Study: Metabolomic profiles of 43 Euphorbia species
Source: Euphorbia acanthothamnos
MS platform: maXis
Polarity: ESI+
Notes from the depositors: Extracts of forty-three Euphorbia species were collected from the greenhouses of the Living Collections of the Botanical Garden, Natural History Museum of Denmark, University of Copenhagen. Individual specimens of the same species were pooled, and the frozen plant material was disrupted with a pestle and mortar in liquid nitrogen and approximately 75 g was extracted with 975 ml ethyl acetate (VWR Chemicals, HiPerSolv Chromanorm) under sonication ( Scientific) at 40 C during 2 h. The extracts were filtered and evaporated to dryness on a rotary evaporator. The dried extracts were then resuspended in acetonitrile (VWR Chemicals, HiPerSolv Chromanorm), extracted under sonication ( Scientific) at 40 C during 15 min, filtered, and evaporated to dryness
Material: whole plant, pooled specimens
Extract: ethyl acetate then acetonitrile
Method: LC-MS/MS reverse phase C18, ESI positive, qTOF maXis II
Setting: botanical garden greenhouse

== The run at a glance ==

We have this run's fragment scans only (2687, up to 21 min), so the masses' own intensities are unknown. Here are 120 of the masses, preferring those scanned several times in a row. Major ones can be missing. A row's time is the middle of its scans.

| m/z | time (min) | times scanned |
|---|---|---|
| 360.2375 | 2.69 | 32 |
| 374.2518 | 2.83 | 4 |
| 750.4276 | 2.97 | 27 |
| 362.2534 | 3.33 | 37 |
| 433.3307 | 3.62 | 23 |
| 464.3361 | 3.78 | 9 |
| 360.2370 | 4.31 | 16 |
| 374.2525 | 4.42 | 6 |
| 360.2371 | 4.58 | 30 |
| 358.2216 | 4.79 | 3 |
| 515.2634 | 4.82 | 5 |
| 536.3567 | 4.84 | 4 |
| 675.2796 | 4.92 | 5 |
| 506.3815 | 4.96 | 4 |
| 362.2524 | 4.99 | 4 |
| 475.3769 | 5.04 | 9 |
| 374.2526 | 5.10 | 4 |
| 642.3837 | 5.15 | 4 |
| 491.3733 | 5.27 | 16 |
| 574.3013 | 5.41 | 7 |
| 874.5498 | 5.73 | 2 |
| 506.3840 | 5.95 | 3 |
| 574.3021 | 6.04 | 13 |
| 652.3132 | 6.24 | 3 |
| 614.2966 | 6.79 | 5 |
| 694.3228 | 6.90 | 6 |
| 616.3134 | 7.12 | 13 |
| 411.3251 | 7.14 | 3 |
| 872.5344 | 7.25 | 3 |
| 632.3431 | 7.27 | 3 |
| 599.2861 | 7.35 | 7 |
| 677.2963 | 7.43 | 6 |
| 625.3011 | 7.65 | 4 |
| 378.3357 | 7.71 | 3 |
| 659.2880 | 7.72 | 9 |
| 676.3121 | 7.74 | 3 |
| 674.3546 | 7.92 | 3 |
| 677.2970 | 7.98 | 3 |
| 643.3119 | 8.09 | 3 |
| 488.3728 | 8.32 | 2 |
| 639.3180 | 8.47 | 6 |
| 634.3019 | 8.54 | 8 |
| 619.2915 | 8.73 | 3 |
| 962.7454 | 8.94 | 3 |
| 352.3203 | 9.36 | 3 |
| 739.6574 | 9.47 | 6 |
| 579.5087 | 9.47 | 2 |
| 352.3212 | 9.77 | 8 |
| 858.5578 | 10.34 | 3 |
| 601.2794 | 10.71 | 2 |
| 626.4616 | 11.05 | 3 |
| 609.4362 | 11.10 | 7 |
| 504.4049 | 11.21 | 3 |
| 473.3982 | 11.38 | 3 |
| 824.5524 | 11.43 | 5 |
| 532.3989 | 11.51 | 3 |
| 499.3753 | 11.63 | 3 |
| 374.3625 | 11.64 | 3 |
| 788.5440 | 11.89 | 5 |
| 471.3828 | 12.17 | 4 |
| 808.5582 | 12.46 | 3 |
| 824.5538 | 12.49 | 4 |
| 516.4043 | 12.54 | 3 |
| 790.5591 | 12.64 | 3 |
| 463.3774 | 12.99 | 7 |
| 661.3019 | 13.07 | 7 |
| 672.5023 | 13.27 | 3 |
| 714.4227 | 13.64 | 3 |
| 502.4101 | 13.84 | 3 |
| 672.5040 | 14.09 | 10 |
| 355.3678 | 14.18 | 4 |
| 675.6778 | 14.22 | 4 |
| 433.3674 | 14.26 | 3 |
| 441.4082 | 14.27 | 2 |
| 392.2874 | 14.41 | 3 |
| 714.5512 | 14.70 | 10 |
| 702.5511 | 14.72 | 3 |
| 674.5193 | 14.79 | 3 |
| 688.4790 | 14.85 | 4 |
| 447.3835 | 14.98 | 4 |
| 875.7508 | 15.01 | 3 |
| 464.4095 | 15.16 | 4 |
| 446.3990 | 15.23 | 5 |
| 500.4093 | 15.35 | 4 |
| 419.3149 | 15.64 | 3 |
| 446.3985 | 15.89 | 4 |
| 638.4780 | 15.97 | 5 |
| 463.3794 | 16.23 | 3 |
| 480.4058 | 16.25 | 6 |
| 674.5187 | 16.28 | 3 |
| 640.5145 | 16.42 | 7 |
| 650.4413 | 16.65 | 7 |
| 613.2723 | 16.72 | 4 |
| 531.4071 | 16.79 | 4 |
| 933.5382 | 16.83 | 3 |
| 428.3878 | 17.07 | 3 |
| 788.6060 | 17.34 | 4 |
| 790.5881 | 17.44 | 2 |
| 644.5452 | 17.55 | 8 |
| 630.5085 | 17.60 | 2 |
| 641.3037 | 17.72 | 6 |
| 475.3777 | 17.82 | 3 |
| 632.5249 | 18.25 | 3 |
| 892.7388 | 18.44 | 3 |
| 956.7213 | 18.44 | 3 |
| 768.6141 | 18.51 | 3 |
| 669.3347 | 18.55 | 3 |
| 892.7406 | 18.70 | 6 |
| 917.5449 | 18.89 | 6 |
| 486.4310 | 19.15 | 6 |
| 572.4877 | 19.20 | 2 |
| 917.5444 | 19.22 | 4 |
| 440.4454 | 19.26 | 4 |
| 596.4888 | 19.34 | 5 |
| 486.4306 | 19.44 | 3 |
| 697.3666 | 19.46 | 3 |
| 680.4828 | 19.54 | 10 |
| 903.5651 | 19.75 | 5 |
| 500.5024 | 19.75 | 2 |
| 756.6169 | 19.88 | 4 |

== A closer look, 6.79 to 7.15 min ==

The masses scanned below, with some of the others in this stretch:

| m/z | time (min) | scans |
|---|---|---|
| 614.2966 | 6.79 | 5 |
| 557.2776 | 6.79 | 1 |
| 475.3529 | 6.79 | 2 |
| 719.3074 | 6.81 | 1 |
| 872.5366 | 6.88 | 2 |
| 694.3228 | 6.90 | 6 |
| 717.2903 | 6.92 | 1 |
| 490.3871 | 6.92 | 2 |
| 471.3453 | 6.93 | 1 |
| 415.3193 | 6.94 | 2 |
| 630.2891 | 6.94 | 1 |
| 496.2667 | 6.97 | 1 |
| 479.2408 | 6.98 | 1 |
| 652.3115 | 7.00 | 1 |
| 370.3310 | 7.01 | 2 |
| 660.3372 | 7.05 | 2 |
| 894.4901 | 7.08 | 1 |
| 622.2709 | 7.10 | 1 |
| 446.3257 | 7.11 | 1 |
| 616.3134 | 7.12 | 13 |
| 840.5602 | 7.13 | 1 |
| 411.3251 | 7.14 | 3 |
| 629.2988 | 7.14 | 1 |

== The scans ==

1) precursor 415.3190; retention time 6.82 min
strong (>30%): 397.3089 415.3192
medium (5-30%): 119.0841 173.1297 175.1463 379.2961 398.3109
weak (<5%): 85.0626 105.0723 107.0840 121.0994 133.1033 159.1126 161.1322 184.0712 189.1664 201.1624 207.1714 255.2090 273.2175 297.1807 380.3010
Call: The ion is C27H43O3+.
Annotated peaks:
107.0840: C8H11+
119.0841: C9H11+
175.1463: C13H19+
201.1624: C15H21+
255.2090: C19H27+
379.2961: C27H39O+ (2 H2O lost)
397.3089: C27H41O2+ (H2O lost)
415.3192: C27H43O3+ precursor

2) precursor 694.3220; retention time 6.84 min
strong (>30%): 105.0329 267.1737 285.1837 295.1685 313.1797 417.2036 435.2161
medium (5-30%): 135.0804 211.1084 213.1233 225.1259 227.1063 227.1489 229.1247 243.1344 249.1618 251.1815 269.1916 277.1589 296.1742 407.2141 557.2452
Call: The ion is C38H48NO11+.
Annotated peaks:
105.0329: C7H5O+
135.0804: C9H11O+
225.1259: C16H17O+
249.1618: C19H21+
267.1737: C19H23O+
285.1837: C19H25O2+
295.1685: C20H23O2+
313.1797: C23H23N+•
417.2036: C27H29O4+
435.2161: C30H29NO2+•

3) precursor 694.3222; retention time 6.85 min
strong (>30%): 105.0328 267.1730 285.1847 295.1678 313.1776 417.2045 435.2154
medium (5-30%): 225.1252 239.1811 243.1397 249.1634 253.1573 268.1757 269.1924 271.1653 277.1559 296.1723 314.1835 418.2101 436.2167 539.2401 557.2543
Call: C38H48NO11+; most likely C38H44O11 as [M+NH4]+. No structure assigned.
Annotated peaks:
105.0328: C7H5O+
225.1252: C16H17O+
253.1573: C18H21O+
267.1730: C19H23O+
277.1559: C20H21O+
295.1678: C20H23O2+
313.1776: C20H25O3+
417.2045: C27H29O4+
435.2154: C27H31O5+

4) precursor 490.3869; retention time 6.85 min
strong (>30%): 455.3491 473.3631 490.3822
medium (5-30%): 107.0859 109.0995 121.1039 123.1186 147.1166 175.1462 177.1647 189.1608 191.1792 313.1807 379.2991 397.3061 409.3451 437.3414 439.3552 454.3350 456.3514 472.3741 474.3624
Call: C30H52NO4+; most likely C30H48O4 as [M+NH4]+. No structure assigned. A better scan would help confirm this.
Chance of each structure for C30H48O4 [M+NH4]+:
Maslinic acid, CC1(C)CCC2(C(=O)O)CCC3(C)C(=CCC4C5(C)CC(O)C(O)C(C)(C)C5CCC43C)C2C1 (7%)
Corosolic acid, CC1CCC2(C(=O)O)CCC3(C)C(=CCC4C5(C)CC(O)C(O)C(C)(C)C5CCC43C)C2C1C (3%)
not listed (90%)
Annotated peaks:
109.0995: C8H13+
147.1166: C11H15+
175.1462: C13H19+
397.3061: C27H41O2+
409.3451: C29H45O+
455.3491: C30H47O3+ (H2O + NH3 lost)
472.3741: C30H50NO3+ (H2O lost)
490.3822: C30H52NO4+ precursor

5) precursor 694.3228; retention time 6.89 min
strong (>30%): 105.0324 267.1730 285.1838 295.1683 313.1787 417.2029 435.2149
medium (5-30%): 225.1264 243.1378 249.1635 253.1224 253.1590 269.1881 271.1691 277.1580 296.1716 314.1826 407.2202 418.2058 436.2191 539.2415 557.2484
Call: C38H48NO11+; most likely C38H44O11 as [M+NH4]+. No structure assigned.
Annotated peaks:
105.0324: C7H5O+
225.1264: C16H17O+
267.1730: C19H23O+
269.1881: C19H25O+
277.1580: C20H21O+
285.1838: C19H25O2+
295.1683: C20H23O2+
313.1787: C20H25O3+
407.2202: C26H31O4+
417.2029: C27H29O4+
435.2149: C27H31O5+
557.2484: C34H37O7+

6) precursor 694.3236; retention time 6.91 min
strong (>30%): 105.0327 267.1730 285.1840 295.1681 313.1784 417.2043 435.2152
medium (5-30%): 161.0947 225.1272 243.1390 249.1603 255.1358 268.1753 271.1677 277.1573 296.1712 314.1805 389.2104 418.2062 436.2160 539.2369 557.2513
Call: C38H48NO11+; most likely C38H44O11 as [M+NH4]+. No structure assigned.
Annotated peaks:
105.0327: C7H5O+
161.0947: C11H13O+
255.1358: C17H19O2+
267.1730: C19H23O+
271.1677: C18H23O2+
277.1573: C20H21O+
285.1840: C19H25O2+
295.1681: C20H23O2+
313.1784: C20H25O3+
389.2104: C26H29O3+
417.2043: C27H29O4+
435.2152: C27H31O5+
557.2513: C34H37O7+

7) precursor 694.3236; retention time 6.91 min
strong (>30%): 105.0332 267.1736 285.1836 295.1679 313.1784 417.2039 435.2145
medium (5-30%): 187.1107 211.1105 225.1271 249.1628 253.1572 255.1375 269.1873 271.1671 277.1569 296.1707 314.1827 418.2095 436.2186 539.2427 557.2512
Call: C38H48NO11+; most likely C38H44O11 as [M+NH4]+. No structure assigned.
Annotated peaks:
105.0332: C7H5O+
187.1107: C13H15O+
211.1105: C15H15O+
249.1628: C19H21+
253.1572: C18H21O+
267.1736: C19H23O+
269.1873: C19H25O+
271.1671: C18H23O2+
277.1569: C20H21O+
285.1836: C19H25O2+
295.1679: C20H23O2+
313.1784: C20H25O3+
417.2039: C27H29O4+
435.2145: C27H31O5+
557.2512: C34H37O7+

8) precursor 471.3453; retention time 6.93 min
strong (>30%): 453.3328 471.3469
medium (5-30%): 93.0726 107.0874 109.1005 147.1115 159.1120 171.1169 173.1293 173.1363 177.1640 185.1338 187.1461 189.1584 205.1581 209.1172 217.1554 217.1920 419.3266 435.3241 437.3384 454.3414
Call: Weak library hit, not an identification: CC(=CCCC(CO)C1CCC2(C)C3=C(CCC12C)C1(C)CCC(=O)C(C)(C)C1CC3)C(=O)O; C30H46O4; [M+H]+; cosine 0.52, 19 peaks. Formula: undetermined. Neutral losses: H2O to 453.3328. Small ions: 159.1120 C7H15N2O2+, 147.1115 C6H15N2O2+, 109.1005 C8H13+.

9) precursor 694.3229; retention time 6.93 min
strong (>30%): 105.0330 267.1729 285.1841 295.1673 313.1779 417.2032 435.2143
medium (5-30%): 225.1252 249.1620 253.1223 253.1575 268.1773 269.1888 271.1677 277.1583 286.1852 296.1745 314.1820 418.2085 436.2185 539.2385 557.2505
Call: C38H48NO11+; most likely C38H44O11 as [M+NH4]+. No structure assigned.
Annotated peaks:
105.0330: C7H5O+
225.1252: C16H17O+
249.1620: C19H21+
253.1575: C18H21O+
267.1729: C19H23O+
269.1888: C19H25O+
271.1677: C18H23O2+
285.1841: C19H25O2+
295.1673: C20H23O2+
296.1745: C20H24O2+•
313.1779: C20H25O3+
417.2032: C27H29O4+
435.2143: C27H31O5+
557.2505: C34H37O7+

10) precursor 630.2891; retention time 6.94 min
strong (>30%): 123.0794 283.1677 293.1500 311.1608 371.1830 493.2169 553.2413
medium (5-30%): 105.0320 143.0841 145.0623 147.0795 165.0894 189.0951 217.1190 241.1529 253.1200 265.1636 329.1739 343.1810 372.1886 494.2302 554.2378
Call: [M+NH4]+ of C33H40O11; a weak lead is C=C1C(OC(C)=O)C(O)C(=O)C(C)(C)C=CC(C)C(=O)C2(OC(C)=O)CC(C)C(OC(C)=O)C2C1OC(=O)c1ccccc1 or something close to it.
Annotated peaks:
105.0320: C7H5O+
123.0794: C8H11O+
143.0841: C11H11+
147.0795: C10H11O+
165.0894: C10H13O2+
253.1200: C17H17O2+
265.1636: C12H25O6+
283.1677: C19H23O2+
311.1608: C20H23O3+
329.1739: C20H25O4+
371.1830: C22H27O5+
493.2169: C29H33O7+
494.2302: C32H32NO4+
553.2413: C31H37O9+ (C2H7NO2 lost)

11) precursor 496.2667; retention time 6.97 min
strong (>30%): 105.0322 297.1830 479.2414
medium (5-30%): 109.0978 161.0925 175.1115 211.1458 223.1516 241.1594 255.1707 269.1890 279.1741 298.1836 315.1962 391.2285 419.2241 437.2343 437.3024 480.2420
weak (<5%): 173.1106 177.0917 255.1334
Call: C29H38NO6+; most likely C29H34O6 as [M+NH4]+. No structure assigned. Likely class: Prenol lipids.
Chance of each structure for C29H34O6 [M+NH4]+:
CC(=O)OC1C(C)=CC2(OC(=O)c3ccccc3)C(=O)C(C)=CC3C(CCC4(C)OC4C12)C3(C)C (11%)
CC(=O)OC1C(C)=CC23C(=O)C(C=C(C)C(OC(=O)c4ccccc4)C12O)C1C(CC3C)C1(C)C (5%)
not listed (84%)
Annotated peaks:
105.0322: C7H5O+
175.1115: C12H15O+
211.1458: C16H19+
223.1516: C10H23O5+
269.1890: C19H25O+
297.1830: C20H25O2+
479.2414: C29H35O6+ (NH3 lost)

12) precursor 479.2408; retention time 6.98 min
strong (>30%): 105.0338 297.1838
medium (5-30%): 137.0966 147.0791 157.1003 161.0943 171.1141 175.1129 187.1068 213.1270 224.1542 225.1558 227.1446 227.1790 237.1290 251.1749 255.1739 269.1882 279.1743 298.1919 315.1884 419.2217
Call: Comes out with scan 11, and together they fit one molecule, C29H34O6, as [M+NH4]+ there and [M+H]+ here. That would make the ion C29H35O6+.

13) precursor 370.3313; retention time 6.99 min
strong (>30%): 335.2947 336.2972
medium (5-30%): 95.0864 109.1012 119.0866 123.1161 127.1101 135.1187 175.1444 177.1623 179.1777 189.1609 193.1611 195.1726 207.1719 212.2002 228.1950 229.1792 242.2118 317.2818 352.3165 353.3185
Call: The ion is C22H44NO3+. A better scan would help confirm this.

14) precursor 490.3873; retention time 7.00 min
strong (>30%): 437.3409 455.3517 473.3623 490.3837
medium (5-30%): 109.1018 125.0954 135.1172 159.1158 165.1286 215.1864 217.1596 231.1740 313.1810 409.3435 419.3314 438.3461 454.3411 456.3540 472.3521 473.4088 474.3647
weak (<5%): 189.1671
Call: The ion is C30H52NO4+. A better scan would help confirm this.

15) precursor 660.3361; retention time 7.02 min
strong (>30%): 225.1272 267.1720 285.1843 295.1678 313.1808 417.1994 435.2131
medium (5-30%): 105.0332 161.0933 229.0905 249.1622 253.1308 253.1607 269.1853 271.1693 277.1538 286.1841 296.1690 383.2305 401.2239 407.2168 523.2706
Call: The ion is C35H50NO11+.
Annotated peaks:
105.0332: C7H5O+
229.0905: C7H17O8+
249.1622: C19H21+
267.1720: C19H23O+
285.1843: C19H25O2+
295.1678: C20H23O2+
313.1808: C23H23N+•
435.2131: C27H31O5+
523.2706: C34H37NO4+•

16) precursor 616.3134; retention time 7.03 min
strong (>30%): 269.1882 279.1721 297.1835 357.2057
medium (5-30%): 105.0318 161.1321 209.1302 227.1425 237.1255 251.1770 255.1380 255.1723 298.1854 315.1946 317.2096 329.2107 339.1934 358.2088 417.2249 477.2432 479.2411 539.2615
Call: The ion is C33H46NO10+.
Annotated peaks:
209.1302: C16H17+
227.1425: C16H19O+
237.1255: C17H17O+
251.1770: C19H23+
255.1723: C18H23O+
269.1882: C19H25O+
279.1721: C20H23O+
297.1835: C20H25O2+
315.1946: C20H27O3+
317.2096: C20H29O3+
339.1934: C22H27O3+
357.2057: C25H27NO+•
417.2249: C24H33O6+
477.2432: C26H37O8+
479.2411: C29H35O6+
539.2615: C31H39O8+ (C2H7NO2 lost)

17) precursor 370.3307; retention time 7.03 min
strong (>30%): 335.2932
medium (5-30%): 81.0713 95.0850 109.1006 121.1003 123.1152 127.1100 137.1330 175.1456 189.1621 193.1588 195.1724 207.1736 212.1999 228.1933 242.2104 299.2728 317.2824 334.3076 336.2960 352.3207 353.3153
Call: C22H44NO3+; most likely C22H43NO3 as [M+H]+. No structure assigned.
Annotated peaks:
95.0850: C7H11+
109.1006: C8H13+
123.1152: C9H15+
127.1100: C8H15O+
189.1621: C14H21+
195.1724: C13H23O+
212.1999: C13H26NO+
242.2104: C14H28NO2+
317.2824: C22H37O+ (2 H2O + NH3 lost)
334.3076: C22H40NO+ (2 H2O lost)
335.2932: C22H39O2+ (H2O + NH3 lost)

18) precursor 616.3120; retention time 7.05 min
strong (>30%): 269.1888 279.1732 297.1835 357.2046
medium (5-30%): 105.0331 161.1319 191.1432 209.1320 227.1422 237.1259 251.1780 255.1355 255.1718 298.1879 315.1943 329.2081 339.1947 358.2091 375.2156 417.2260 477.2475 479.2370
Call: C33H46NO10+; most likely C33H42O10 as [M+NH4]+. No structure assigned.
Annotated peaks:
105.0331: C7H5O+
209.1320: C16H17+
227.1422: C16H19O+
237.1259: C17H17O+
251.1780: C19H23+
255.1355: C17H19O2+
255.1718: C18H23O+
269.1888: C19H25O+
279.1732: C20H23O+
297.1835: C20H25O2+
315.1943: C20H27O3+
329.2081: C21H29O3+
339.1947: C22H27O3+
357.2046: C22H29O4+
375.2156: C22H31O5+
417.2260: C24H33O6+

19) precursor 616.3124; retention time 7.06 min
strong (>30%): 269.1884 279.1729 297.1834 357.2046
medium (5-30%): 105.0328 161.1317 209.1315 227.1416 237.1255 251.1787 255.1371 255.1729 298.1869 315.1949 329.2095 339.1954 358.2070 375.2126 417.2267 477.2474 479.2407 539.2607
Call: The ion is C33H46NO10+.
Annotated peaks:
105.0328: C7H5O+
209.1315: C16H17+
227.1416: C16H19O+
237.1255: C17H17O+
251.1787: C19H23+
255.1371: C17H19O2+
255.1729: C18H23O+
269.1884: C19H25O+
279.1729: C20H23O+
297.1834: C20H25O2+
315.1949: C20H27O3+
329.2095: C21H29O3+
357.2046: C22H29O4+
375.2126: C22H31O5+
417.2267: C27H31NO3+•
479.2407: C29H35O6+
539.2607: C31H39O8+ (C2H7NO2 lost)

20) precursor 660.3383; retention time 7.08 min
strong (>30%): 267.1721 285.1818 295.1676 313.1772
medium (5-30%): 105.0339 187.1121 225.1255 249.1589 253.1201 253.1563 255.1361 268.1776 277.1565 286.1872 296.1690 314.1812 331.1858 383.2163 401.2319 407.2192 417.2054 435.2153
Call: C35H50NO11+; most likely C35H46O11 as [M+NH4]+. No structure assigned.
Annotated peaks:
225.1255: C16H17O+
253.1201: C17H17O2+
253.1563: C18H21O+
255.1361: C17H19O2+
267.1721: C19H23O+
277.1565: C20H21O+
285.1818: C19H25O2+
295.1676: C20H23O2+
313.1772: C20H25O3+
407.2192: C26H31O4+
435.2153: C27H31O5+

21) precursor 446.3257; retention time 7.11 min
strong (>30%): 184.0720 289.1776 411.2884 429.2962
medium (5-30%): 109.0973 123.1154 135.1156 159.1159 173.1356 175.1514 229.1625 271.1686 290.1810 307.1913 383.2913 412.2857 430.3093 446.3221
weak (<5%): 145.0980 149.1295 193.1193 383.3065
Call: The ion is best explained as C27H44NO4+.
Annotated peaks:
123.1154: C9H15+
135.1156: C10H15+
159.1159: C12H15+
271.1686: C18H23O2+
289.1776: C18H25O3+
383.2913: C26H39O2+ (CH5NO2 lost)
411.2884: C27H39O3+ (H2O + NH3 lost)
429.2962: C27H41O4+ (NH3 lost)
446.3221: C27H44NO4+ precursor

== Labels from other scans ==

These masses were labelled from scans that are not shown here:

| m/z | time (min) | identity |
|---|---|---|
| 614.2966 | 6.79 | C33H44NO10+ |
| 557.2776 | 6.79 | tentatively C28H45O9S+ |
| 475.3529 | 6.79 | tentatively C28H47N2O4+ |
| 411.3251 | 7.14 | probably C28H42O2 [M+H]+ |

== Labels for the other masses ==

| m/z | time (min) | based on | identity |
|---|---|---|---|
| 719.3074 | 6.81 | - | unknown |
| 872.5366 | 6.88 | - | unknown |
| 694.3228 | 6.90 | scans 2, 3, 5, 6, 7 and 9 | probably C38H44O11 [M+NH4]+ |
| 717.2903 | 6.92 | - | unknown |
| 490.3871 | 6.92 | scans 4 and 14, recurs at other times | probably C30H48O4 [M+NH4]+ (perhaps background, or a peak's tail) |
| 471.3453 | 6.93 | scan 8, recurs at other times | unknown (perhaps background, or a peak's tail) |
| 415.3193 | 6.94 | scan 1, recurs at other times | C27H43O3+ (perhaps background, or a peak's tail) |
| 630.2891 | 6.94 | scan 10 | tentatively C=C1C(OC(C)=O)C(O)C(=O)C(C)(C)C=CC(C)C(=O)C2(OC(C)=O)CC(C)C(OC(C)=O)C2C1OC(=O)c1ccccc1 or an isomer, C33H40O11 [M+NH4]+ |
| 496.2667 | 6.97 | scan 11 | probably C29H34O6 [M+NH4]+ |
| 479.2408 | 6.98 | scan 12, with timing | probably [M+H]+ of the molecule that gives 496.2667 (C29H34O6) |
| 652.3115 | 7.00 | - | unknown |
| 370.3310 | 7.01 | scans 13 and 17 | probably C22H43NO3 [M+H]+ |
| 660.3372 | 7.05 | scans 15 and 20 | probably C35H46O11 [M+NH4]+ |
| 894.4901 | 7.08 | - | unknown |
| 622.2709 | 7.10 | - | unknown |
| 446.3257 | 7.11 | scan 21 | C27H44NO4+ |
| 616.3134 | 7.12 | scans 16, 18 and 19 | probably C33H42O10 [M+NH4]+ |
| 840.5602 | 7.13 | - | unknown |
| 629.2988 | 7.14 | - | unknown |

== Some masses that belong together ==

- At 6.97 min, 2 masses probably come from one molecule, C29H34O6: 496.2667 [M+NH4]+ and 479.2408 [M+H]+.